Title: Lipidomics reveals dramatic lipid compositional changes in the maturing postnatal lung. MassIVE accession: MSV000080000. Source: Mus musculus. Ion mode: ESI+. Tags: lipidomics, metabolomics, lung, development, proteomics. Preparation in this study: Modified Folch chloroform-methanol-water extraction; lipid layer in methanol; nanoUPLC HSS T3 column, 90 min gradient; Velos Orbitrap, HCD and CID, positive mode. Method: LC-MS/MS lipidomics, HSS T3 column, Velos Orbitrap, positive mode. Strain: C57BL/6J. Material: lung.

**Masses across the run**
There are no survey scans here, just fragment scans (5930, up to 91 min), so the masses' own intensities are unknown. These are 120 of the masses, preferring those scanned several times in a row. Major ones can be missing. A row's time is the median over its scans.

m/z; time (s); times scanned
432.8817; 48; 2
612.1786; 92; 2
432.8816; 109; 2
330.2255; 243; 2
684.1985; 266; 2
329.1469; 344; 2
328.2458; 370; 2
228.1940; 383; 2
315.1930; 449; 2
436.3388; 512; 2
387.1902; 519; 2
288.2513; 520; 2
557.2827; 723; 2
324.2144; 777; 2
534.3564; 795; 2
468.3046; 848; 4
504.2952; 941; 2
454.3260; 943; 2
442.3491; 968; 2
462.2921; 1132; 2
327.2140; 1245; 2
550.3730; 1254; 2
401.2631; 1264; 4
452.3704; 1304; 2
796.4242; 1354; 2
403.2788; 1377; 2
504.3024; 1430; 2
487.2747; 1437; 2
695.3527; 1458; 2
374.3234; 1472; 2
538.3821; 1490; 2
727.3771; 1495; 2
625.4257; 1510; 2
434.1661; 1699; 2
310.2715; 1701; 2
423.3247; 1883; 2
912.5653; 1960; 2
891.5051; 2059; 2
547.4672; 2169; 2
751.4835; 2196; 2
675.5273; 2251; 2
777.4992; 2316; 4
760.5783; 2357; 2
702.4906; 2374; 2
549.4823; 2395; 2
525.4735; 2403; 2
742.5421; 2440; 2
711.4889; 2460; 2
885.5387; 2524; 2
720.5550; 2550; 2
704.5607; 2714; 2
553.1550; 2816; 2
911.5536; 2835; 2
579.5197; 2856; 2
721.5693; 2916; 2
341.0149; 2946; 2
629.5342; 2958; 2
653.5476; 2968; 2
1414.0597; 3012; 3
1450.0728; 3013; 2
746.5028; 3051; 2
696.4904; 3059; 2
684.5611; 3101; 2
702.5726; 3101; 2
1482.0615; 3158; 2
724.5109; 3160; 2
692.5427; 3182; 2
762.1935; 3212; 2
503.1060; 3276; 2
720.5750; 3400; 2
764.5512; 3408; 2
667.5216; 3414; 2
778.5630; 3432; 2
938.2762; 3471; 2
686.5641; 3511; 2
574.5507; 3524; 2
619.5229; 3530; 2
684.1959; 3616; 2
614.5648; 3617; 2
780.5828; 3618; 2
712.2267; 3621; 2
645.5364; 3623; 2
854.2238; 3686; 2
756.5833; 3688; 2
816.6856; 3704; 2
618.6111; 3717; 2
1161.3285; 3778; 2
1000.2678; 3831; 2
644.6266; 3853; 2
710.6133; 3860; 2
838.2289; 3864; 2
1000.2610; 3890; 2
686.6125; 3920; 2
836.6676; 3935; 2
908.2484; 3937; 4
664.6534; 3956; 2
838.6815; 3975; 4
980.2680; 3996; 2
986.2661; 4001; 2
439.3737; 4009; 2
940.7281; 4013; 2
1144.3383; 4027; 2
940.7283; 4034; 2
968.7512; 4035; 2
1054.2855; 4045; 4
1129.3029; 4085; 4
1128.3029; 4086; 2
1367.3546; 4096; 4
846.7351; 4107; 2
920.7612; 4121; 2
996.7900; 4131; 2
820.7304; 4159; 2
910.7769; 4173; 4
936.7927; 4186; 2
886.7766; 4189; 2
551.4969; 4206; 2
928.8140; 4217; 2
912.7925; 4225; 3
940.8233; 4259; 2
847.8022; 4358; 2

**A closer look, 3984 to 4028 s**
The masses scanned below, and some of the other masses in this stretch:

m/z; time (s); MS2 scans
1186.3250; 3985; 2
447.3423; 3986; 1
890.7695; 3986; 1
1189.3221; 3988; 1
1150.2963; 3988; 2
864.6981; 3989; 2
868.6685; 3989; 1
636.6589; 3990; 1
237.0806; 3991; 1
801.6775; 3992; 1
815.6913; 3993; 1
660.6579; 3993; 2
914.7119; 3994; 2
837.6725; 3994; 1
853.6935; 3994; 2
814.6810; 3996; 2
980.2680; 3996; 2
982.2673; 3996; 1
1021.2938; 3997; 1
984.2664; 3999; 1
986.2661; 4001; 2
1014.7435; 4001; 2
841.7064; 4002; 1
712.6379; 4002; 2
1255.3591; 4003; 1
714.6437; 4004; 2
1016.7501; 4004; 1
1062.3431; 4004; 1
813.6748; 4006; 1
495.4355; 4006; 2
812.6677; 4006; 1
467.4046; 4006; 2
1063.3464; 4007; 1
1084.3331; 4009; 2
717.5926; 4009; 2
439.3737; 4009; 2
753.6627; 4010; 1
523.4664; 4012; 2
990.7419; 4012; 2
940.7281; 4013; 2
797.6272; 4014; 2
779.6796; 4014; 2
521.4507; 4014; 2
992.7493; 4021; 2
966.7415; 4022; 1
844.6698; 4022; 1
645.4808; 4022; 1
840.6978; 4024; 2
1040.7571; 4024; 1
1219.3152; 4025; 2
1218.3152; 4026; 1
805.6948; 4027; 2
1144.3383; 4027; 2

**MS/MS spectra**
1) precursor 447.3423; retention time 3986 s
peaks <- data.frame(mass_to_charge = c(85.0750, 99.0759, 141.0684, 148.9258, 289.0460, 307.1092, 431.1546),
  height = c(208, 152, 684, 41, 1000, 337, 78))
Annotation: Fragments with one fitting formula: 141.0684 C11H9+, 85.0750 C4H9N2+. Formula: undetermined. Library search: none.

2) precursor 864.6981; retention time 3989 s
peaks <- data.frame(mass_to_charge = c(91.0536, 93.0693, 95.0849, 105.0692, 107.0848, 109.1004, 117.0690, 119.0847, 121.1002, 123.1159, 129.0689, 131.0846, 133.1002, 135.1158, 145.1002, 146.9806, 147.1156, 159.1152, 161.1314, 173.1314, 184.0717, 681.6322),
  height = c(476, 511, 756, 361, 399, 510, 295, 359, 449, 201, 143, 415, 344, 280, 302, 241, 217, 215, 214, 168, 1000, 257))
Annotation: Fragments with one fitting formula: 173.1314 C13H17+, 161.1314 C12H17+, 159.1152 C12H15+, 147.1156 C11H15+, 145.1002 C11H13+, 135.1158 C10H15+, 133.1002 C10H13+, 131.0846 C10H11+, 129.0689 C10H9+, 123.1159 C9H15+, 121.1002 C9H13+, 119.0847 C9H11+, 117.0690 C9H9+, 109.1004 C8H13+, 107.0848 C8H11+, 105.0692 C8H9+, 95.0849 C7H11+, 93.0693 C7H9+, 91.0536 C7H7+. Formula: undetermined. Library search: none.

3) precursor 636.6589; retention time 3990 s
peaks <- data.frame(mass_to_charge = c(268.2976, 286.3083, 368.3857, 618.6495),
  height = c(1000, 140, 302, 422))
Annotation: [M+H]+ of C42H85NO2; a weak lead is N-[(2S,3R)-3-hydroxyoctadecan-2-yl]tetracosanamide, CCCCCCCCCCCCCCCCCCCCCCCC(=O)NC(C)C(O)CCCCCCCCCCCCCCC or something close to it.
Peaks:
- 268.2976: C18H38N+
- 286.3083: C18H40NO+
- 368.3857: C24H50NO+
- 618.6495: C42H84NO+ (loss of H2O)

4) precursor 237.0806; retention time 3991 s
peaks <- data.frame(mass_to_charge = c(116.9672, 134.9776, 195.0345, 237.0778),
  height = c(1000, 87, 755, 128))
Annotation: Likely inorganic or metal-containing ion.

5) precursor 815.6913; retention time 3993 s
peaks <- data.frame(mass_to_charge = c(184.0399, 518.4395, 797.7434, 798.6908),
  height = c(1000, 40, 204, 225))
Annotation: Ion formula probably C51H92NO6+. The selected precursor is its M+1 isotope peak.

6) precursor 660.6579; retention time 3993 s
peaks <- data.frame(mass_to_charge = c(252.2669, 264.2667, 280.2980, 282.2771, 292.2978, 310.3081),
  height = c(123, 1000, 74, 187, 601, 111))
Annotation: ceramide; Cer 44:1;O2; C44H87NO3; [M+H-H2O]+.
Peaks:
- 252.2669: C17H34N+
- 264.2667: C18H34N+
- 280.2980: C19H38N+
- 282.2771: C18H36NO+
- 292.2978: C20H38N+
- 310.3081: C20H40NO+

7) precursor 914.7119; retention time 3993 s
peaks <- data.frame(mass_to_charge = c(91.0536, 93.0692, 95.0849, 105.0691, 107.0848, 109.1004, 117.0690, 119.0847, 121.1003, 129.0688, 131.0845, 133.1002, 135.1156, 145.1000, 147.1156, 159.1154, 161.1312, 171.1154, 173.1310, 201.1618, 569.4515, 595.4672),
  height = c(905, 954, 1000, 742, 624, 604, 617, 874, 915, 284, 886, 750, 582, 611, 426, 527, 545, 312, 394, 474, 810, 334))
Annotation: Level 3: TG 56:11 | C59H92O6 | [M+NH4]+.
Peaks:
- 91.0536: C7H7+
- 93.0692: C7H9+
- 95.0849: C7H11+
- 105.0691: C8H9+
- 107.0848: C8H11+
- 109.1004: C8H13+
- 117.0690: C9H9+
- 119.0847: C9H11+
- 121.1003: C9H13+
- 129.0688: C10H9+
- 131.0845: C10H11+
- 133.1002: C10H13+
- 135.1156: C10H15+
- 145.1000: C11H13+
- 147.1156: C11H15+
- 159.1154: C12H15+
- 161.1312: C12H17+
- 171.1154: C13H15+
- 173.1310: C13H17+
- 201.1618: C15H21+
- 569.4515: C37H61O4+
- 595.4672: C39H63O4+

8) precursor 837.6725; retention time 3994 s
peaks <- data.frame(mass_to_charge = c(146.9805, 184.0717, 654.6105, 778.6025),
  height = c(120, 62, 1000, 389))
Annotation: Likely the lipid SM 42:1;O2 (C47H95N2O6P, [M+Na]+).
Peaks:
- 146.9805: C2H5NaO4P+
- 654.6105: C42H81NNaO2+
- 778.6025: C44H86NNaO6P+ (loss of C3H9N)

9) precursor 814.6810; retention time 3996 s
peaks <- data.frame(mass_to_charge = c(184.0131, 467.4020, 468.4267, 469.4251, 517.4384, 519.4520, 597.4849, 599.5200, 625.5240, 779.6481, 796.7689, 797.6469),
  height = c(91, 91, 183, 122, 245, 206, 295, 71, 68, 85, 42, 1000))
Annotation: Ion formula C51H92NO6+; adduct and structure open. This scan alone may not settle the call.

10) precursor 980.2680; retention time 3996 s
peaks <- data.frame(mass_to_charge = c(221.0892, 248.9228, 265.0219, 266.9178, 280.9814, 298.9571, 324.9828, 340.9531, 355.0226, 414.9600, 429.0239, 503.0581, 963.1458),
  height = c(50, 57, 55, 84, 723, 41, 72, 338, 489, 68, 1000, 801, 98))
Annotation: Likely siloxane background ion. This scan alone may not settle the call.

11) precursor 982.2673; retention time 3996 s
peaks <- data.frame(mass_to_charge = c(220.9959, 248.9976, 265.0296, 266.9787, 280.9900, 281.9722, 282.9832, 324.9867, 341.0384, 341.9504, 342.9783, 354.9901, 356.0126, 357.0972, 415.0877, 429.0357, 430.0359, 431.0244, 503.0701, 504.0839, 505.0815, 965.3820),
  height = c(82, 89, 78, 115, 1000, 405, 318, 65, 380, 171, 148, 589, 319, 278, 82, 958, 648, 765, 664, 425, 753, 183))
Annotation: Likely siloxane background ion. This scan alone may not settle the call.

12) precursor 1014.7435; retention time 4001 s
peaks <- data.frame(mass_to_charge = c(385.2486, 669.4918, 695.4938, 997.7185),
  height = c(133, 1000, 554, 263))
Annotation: Ion formula C67H100NO6+; adduct and structure open. Likely class: Glycerolipids.
Peaks:
- 385.2486: C28H33O+
- 669.4918: C41H67NO6+•
- 997.7185: C67H97O6+ (loss of NH3)

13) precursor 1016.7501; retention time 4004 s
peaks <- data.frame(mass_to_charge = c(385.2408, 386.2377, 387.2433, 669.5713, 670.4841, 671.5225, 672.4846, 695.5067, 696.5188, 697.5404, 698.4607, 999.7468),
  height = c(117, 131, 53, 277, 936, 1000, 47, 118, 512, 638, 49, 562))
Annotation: Ion formula probably C67H100NO6+. The selected precursor is its M+2 isotope peak.

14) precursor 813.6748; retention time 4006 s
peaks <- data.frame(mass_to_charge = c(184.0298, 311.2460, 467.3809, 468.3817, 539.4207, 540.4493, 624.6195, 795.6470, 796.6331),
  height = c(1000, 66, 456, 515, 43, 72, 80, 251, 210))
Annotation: Ion formula probably C51H90NO6+. The selected precursor is its M+1 isotope peak.

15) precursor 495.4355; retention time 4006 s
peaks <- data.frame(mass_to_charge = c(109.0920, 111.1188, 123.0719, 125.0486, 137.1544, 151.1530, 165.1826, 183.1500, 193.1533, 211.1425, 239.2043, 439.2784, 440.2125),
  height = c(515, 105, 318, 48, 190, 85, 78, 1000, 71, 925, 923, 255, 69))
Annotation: Ion formula C31H59O4+; adduct and structure open. This scan alone may not settle the call. Some main peaks are unassigned, so the spectrum may be mixed.

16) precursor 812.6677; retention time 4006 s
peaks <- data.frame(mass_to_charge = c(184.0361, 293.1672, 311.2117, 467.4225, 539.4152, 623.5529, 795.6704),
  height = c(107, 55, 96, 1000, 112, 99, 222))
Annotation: Ion formula probably C51H90NO6+.
Peaks:
- 184.0361: C8H8O5+•
- 467.4225: C33H55O+
- 539.4152: C31H57NO6+•
- 795.6704: C51H89NO5+•

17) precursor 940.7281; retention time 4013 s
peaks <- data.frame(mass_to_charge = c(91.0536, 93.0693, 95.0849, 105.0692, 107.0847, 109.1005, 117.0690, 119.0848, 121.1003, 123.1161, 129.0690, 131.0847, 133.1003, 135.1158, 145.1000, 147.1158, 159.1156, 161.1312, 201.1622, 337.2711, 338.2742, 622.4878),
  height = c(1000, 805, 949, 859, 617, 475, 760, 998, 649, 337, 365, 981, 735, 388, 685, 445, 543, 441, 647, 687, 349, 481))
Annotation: Ion C61H98NO6+, likely [M+NH4]+ of C61H94O6; structure open. Likely class: Glycerolipids.
Peaks:
- 91.0536: C7H7+
- 93.0693: C7H9+
- 95.0849: C7H11+
- 105.0692: C8H9+
- 107.0847: C8H11+
- 109.1005: C8H13+
- 117.0690: C9H9+
- 119.0848: C9H11+
- 121.1003: C9H13+
- 123.1161: C9H15+
- 129.0690: C10H9+
- 131.0847: C10H11+
- 133.1003: C10H13+
- 135.1158: C10H15+
- 145.1000: C11H13+
- 147.1158: C11H15+
- 159.1156: C12H15+
- 161.1312: C12H17+
- 201.1622: C15H21+
- 337.2711: C21H37O3+

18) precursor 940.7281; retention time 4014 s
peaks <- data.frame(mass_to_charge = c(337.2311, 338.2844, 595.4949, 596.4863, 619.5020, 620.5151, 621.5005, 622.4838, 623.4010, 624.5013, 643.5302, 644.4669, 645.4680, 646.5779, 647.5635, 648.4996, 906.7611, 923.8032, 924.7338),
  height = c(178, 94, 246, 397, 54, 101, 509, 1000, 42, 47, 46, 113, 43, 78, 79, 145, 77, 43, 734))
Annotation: Ion formula C61H98NO6+; adduct and structure open. This scan alone may not settle the call.

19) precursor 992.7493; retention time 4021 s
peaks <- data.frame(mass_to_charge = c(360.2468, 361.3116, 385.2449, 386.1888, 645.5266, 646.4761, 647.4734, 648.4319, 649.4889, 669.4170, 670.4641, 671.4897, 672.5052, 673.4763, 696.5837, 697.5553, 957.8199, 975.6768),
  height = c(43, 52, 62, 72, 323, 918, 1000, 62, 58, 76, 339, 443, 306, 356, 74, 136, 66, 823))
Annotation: Ion formula probably C65H100NO6+. The selected precursor is its M+2 isotope peak.

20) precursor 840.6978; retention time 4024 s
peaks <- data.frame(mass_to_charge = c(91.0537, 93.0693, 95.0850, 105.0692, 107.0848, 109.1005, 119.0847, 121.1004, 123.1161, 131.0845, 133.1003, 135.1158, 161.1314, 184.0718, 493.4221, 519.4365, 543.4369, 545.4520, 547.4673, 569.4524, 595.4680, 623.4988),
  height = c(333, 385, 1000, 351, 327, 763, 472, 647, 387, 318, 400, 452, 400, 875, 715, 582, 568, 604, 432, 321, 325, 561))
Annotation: Level 3: TG 50:6 | C53H90O6 | [M+NH4]+.
Peaks:
- 91.0537: C7H7+
- 93.0693: C7H9+
- 95.0850: C7H11+
- 105.0692: C8H9+
- 107.0848: C8H11+
- 109.1005: C8H13+
- 119.0847: C9H11+
- 121.1004: C9H13+
- 123.1161: C9H15+
- 131.0845: C10H11+
- 133.1003: C10H13+
- 135.1158: C10H15+
- 161.1314: C12H17+
- 493.4221: C31H57O4+
- 519.4365: C33H59O4+
- 543.4369: C35H59O4+
- 545.4520: C35H61O4+
- 547.4673: C35H63O4+
- 569.4524: C37H61O4+
- 595.4680: C39H63O4+
- 623.4988: C41H67O4+

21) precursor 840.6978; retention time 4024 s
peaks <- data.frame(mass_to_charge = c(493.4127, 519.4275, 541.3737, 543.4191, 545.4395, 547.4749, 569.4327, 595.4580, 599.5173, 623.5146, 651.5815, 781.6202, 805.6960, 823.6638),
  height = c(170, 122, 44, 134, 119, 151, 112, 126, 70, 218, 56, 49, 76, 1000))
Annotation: Ion formula probably C53H94NO6+. This scan alone may not settle the call.

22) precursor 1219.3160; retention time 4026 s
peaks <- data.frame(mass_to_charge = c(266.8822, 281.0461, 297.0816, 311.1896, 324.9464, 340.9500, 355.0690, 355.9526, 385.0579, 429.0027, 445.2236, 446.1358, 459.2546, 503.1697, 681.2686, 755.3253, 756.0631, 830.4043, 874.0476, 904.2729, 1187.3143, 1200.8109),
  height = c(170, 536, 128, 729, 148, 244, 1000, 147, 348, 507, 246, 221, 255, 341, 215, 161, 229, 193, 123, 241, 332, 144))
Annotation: Ion formula probably C60H60NaO26+.
Peaks:
- 281.0461: C7H14NaO10+
- 429.0027: C17H10NaO12+
- 445.2236: C18H37O12+
- 446.1358: C17H27NaO12+•
- 503.1697: C20H32NaO13+
- 756.0631: C29H24O24+•
- 874.0476: C39H22O24+•

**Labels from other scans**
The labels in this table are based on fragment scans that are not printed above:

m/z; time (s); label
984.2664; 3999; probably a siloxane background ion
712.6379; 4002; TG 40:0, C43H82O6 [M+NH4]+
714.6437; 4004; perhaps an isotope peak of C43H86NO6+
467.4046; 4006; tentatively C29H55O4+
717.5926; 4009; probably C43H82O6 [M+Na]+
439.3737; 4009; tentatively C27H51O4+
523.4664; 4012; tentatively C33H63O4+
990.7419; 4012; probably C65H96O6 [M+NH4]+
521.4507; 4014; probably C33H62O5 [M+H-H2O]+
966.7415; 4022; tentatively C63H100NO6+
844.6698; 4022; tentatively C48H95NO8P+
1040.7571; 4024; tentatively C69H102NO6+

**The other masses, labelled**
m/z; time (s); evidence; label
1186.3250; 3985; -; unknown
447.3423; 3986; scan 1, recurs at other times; unknown (perhaps background, or a peak's tail)
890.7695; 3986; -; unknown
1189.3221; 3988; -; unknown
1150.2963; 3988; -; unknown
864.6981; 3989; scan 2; unknown
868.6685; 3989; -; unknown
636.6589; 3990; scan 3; tentatively N-[(2S,3R)-3-hydroxyoctadecan-2-yl]tetracosanamide or an isomer, C42H85NO2 [M+H]+
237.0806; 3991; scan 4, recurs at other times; probably an inorganic or metal-containing ion (perhaps background, or a peak's tail)
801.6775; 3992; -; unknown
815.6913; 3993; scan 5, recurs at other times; perhaps an isotope peak of C51H92NO6+ (perhaps background, or a peak's tail)
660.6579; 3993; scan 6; Cer 44:1;O2, C44H87NO3 [M+H-H2O]+
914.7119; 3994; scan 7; TG 56:11, C59H92O6 [M+NH4]+
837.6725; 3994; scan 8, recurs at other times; likely SM 42:1;O2, C47H95N2O6P [M+Na]+ (perhaps background, or a peak's tail)
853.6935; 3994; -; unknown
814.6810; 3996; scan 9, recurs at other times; probably C51H92NO6+ (perhaps background, or a peak's tail)
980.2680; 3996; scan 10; probably a siloxane background ion
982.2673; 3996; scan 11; probably a siloxane background ion
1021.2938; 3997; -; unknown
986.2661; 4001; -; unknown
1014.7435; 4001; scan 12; C67H100NO6+
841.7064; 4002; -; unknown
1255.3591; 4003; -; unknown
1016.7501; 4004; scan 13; perhaps an isotope peak of C67H100NO6+
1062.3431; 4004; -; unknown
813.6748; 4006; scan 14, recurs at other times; perhaps an isotope peak of C51H90NO6+ (perhaps background, or a peak's tail)
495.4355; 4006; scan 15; probably C31H59O4+ (the spectrum may be mixed)
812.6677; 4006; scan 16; tentatively C51H90NO6+
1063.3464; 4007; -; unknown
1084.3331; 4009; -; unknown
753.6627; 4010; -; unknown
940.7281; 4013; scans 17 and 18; probably C61H94O6 [M+NH4]+
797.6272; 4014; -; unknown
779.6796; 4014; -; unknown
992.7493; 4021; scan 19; perhaps an isotope peak of C65H100NO6+
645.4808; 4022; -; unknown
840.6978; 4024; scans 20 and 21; TG 50:6, C53H90O6 [M+NH4]+
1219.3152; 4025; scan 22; tentatively C60H60NaO26+
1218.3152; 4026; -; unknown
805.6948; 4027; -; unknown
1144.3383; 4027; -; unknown